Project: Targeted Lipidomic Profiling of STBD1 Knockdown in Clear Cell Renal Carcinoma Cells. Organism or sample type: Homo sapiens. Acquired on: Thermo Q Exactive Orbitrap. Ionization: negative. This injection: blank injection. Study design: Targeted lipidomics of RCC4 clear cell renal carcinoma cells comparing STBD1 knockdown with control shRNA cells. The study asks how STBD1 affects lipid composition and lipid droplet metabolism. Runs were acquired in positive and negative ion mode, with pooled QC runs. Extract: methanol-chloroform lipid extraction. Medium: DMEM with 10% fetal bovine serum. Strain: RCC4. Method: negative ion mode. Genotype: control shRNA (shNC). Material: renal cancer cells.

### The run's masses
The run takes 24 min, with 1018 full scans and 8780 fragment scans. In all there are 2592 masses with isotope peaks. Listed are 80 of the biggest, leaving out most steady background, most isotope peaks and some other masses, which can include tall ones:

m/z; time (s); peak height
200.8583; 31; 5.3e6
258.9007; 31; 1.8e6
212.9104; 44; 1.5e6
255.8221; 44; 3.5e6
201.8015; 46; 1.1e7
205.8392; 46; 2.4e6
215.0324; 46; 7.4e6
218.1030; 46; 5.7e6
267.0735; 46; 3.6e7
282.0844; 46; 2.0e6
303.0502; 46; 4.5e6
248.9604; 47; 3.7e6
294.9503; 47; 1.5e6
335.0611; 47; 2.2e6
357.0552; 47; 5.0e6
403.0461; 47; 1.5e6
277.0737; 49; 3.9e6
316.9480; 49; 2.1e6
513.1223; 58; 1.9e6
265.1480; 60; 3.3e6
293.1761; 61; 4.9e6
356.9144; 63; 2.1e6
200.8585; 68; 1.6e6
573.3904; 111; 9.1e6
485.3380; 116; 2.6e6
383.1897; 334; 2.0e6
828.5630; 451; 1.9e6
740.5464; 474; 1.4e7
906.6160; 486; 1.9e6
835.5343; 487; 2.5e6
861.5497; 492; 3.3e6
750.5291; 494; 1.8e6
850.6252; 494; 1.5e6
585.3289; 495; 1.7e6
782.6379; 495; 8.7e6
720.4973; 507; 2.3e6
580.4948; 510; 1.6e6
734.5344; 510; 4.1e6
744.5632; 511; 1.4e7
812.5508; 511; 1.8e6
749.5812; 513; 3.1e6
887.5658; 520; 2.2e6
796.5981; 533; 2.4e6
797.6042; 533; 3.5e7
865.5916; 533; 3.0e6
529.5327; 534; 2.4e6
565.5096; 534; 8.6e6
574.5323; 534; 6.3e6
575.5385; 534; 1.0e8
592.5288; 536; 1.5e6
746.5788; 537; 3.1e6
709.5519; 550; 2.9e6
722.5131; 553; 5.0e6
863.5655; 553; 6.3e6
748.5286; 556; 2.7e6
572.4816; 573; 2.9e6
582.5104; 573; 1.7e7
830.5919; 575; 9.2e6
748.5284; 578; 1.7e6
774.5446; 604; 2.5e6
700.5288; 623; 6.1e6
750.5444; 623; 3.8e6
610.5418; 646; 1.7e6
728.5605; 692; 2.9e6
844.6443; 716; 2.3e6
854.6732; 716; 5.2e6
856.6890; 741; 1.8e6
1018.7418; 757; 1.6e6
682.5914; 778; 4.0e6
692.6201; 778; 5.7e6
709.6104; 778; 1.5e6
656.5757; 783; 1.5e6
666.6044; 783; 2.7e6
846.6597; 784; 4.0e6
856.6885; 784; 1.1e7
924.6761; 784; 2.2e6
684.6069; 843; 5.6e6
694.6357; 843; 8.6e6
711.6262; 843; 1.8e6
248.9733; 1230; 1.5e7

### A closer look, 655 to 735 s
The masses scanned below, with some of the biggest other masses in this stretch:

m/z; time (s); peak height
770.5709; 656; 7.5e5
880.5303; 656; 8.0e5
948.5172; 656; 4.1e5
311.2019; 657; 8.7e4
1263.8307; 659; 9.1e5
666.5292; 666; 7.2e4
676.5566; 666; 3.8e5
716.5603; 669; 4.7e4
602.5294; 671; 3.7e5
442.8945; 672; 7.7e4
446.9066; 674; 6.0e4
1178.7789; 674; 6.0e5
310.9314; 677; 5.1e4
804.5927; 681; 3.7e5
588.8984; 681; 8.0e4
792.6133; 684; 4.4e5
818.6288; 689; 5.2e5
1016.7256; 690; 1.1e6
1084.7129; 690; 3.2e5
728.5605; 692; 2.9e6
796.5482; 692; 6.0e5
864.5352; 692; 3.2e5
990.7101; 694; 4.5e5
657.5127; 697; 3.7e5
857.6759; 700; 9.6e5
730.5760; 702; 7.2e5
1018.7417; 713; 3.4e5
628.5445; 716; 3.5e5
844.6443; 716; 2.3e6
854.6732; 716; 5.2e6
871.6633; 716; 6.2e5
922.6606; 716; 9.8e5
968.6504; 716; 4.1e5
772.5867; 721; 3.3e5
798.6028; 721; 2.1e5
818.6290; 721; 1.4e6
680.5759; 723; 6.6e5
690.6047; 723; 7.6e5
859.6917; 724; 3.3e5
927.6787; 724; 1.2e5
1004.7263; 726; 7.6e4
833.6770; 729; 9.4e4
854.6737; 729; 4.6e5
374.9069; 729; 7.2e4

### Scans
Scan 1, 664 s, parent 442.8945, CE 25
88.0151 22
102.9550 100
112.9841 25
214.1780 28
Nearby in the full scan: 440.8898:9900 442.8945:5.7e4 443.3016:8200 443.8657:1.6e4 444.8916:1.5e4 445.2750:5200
Reads as inorganic or metal-containing ion. (p = 0.65)

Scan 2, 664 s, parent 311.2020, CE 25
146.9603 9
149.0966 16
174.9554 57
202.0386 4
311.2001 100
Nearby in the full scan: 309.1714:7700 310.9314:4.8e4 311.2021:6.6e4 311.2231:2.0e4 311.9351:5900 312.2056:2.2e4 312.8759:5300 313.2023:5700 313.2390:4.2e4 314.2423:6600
Tentative composition C21H27O2-. The spectrum may be mixed.

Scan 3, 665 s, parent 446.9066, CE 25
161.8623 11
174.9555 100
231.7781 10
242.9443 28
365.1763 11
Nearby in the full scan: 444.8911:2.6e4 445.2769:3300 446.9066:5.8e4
Reads as inorganic or metal-containing ion. (p = 0.65)

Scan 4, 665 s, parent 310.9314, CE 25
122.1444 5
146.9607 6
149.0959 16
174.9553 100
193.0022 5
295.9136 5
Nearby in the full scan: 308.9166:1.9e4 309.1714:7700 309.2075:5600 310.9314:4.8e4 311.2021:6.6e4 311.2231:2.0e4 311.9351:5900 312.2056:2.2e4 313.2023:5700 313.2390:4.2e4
Reads as inorganic or metal-containing ion. (p = 0.80) The spectrum may be mixed.

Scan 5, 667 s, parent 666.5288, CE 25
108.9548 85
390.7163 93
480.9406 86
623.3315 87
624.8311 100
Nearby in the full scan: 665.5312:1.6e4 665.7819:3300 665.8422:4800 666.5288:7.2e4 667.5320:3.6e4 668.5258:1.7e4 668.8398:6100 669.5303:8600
Reads as inorganic or metal-containing ion. (p = 0.65)

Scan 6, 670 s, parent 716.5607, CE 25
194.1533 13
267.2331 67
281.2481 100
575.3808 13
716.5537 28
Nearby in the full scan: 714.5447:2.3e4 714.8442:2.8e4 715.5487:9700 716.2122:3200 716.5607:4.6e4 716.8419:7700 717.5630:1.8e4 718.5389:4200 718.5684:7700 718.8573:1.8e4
A weak lead: PE O-35:1, C40H80NO7P, [M-H]-. (p = 0.64).
Peaks:
m/z 267.2331 C17H31O2-
m/z 281.2481 C18H33O2-
m/z 716.5537 C40H79NO7P- precursor

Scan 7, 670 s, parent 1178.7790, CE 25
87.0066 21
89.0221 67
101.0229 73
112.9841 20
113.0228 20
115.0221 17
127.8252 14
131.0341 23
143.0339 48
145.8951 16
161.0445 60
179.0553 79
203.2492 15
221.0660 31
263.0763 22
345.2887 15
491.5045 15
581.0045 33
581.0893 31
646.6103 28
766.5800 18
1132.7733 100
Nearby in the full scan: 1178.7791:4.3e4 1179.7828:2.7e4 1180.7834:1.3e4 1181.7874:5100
Ion formula C61H112NO20-; adduct and structure open.

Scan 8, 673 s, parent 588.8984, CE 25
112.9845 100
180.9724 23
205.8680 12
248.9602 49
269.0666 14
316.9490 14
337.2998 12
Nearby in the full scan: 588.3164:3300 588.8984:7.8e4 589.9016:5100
Reads as inorganic or metal-containing ion. (p = 0.80)

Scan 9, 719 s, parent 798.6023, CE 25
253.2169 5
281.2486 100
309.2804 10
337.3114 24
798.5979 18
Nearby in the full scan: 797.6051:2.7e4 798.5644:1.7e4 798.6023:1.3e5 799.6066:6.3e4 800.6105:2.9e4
Likely formula C45H86NO8P ([M-H]-, ion C45H85NO8P-). (p = 0.98). Likely class: Glycerophospholipids.
Peaks:
m/z 253.2169 C16H29O2-
m/z 281.2486 C18H33O2-
m/z 309.2804 C20H37O2-
m/z 337.3114 C22H41O2-
m/z 798.5979 C45H85NO8P- precursor

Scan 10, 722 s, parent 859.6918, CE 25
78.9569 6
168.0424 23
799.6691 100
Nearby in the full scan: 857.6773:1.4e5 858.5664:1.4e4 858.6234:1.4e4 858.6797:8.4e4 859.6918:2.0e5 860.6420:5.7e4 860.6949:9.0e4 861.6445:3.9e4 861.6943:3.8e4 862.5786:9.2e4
sphingomyelin; SM 42:1;O2; C47H95N2O6P; [M+HCOO]-. Only the total of carbons and double bonds is known.
Peaks:
m/z 168.0424 C4H11NO4P-
m/z 799.6691 C46H92N2O6P- (C2H4O2 lost)

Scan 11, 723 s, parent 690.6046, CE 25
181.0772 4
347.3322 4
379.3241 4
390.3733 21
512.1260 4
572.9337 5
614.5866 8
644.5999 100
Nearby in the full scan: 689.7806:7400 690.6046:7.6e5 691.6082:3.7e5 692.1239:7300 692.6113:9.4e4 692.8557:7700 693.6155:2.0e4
Ion formula C43H80NO5-; adduct and structure open. (p = 1.00).
Peaks:
m/z 347.3322 C24H43O-
m/z 390.3733 C26H48NO-
m/z 614.5866 C41H76NO2- (C2H4O3 lost)
m/z 644.5999 C42H78NO3- (CH2O2 lost)

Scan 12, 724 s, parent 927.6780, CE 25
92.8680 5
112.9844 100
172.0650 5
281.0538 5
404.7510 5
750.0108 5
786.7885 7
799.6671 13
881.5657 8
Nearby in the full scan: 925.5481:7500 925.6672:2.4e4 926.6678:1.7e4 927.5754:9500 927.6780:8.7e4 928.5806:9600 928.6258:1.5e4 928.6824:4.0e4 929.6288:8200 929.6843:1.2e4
Elutes with scan 10, and the two masses fit one molecule, C47H95N2O6P, as [M+HCOO]- there and [M+HCOO+HCOONa]- here. The ion is then C49H97N2NaO10P-.

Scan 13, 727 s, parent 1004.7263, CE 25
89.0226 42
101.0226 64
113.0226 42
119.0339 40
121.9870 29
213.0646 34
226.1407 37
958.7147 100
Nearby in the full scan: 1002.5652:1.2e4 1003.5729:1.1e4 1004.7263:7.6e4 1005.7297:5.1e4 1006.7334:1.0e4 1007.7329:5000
Tentative composition C54H102NO15-.

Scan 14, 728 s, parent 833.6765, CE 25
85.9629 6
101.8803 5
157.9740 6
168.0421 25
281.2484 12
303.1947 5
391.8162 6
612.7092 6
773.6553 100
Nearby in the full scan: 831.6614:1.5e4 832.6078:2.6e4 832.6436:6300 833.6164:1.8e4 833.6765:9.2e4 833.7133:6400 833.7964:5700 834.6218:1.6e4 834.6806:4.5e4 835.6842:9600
Lipid: SM 40:0;O2 (C45H93N2O6P, [M+HCOO]-).
Peaks:
m/z 168.0421 C4H11NO4P-
m/z 281.2484 C18H33O2-
m/z 773.6553 C44H90N2O6P- (C2H4O2 lost)

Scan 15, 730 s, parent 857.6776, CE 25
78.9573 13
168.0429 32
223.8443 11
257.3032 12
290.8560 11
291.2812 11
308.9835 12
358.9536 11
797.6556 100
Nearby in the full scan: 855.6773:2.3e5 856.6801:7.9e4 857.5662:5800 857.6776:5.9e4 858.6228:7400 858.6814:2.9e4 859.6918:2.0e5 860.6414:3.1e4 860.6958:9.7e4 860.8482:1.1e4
Fragments are those of a sphingomyelin. Mass fits SM 42:2;O2, C47H93N2O6P, as [M+HCOO]-.
Peaks:
m/z 168.0429 C4H11NO4P-
m/z 797.6556 C46H90N2O6P- (C2H4O2 lost)

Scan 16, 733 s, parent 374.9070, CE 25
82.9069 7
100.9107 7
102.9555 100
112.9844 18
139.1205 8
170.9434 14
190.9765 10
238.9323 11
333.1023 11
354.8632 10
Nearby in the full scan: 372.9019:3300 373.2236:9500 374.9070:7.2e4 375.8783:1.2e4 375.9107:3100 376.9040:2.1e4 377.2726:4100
Likely salt cluster ion: C5H5O10ClNa5-. A better scan would help confirm this. (p = 0.95)

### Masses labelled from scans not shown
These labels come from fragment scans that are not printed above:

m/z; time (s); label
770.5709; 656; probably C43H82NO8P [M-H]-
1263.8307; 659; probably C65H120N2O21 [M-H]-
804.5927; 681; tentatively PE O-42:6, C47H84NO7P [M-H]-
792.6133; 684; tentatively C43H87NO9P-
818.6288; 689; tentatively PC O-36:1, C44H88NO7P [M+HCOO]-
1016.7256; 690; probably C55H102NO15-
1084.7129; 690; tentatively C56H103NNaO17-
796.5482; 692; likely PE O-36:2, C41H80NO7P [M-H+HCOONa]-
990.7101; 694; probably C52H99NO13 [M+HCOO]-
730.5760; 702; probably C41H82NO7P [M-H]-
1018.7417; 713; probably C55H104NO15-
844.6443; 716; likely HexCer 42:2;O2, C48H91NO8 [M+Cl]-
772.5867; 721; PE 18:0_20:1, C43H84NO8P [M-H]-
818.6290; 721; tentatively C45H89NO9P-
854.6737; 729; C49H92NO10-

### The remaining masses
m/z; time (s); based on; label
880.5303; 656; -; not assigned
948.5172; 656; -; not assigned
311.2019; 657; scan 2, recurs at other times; tentatively C21H27O2- (the spectrum may be mixed) (perhaps background, or a peak's tail)
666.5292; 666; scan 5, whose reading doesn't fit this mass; not assigned
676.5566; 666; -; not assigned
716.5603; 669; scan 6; tentatively PE O-35:1, C40H80NO7P [M-H]-
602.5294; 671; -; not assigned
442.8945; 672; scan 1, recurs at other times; probably an inorganic or metal-containing ion (perhaps background, or a peak's tail)
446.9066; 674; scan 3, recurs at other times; probably an inorganic or metal-containing ion (perhaps background, or a peak's tail)
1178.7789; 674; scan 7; probably C61H112NO20-
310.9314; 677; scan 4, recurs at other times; probably an inorganic or metal-containing ion (perhaps background, or a peak's tail)
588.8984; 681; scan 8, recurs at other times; probably an inorganic or metal-containing ion (perhaps background, or a peak's tail)
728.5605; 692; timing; probably [M-H]- of the molecule that gives 796.5482 (likely PE O-36:2)
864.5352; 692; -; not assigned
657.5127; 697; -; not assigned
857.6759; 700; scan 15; SM 42:2;O2, C47H93N2O6P [M+HCOO]-
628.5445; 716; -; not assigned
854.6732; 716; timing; probably [M+HCOO]- of the molecule that gives 844.6443 (likely HexCer 42:2;O2)
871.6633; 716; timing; probably [M+NO3]- of the molecule that gives 844.6443 (likely HexCer 42:2;O2)
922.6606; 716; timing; probably [M+CF3COO]- of the molecule that gives 844.6443 (likely HexCer 42:2;O2)
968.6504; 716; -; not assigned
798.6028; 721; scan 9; probably C45H86NO8P [M-H]-
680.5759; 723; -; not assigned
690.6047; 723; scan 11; C43H80NO5-
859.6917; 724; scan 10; SM 42:1;O2, C47H95N2O6P [M+HCOO]-
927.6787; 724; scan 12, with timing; probably [M+HCOO+HCOONa]- of the molecule that gives 859.6917 (SM 42:1;O2)
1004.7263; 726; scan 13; tentatively C54H102NO15-
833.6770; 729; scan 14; SM 40:0;O2, C45H93N2O6P [M+HCOO]-
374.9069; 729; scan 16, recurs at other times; probably a salt cluster ion (perhaps background, or a peak's tail)

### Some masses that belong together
- At 692 s, 2 masses probably come from one molecule, likely PE O-36:2 (C41H80NO7P): 796.5482 [M-H+HCOONa]- and 728.5605 [M-H]-.
- At 716 s, 4 masses probably come from one molecule, likely HexCer 42:2;O2 (C48H91NO8): 844.6443 [M+Cl]-, 854.6732 [M+HCOO]-, 871.6633 [M+NO3]- and 922.6606 [M+CF3COO]-.
- At 724 s, 2 masses probably come from one molecule, SM 42:1;O2 (C47H95N2O6P): 859.6917 [M+HCOO]- and 927.6787 [M+HCOO+HCOONa]-.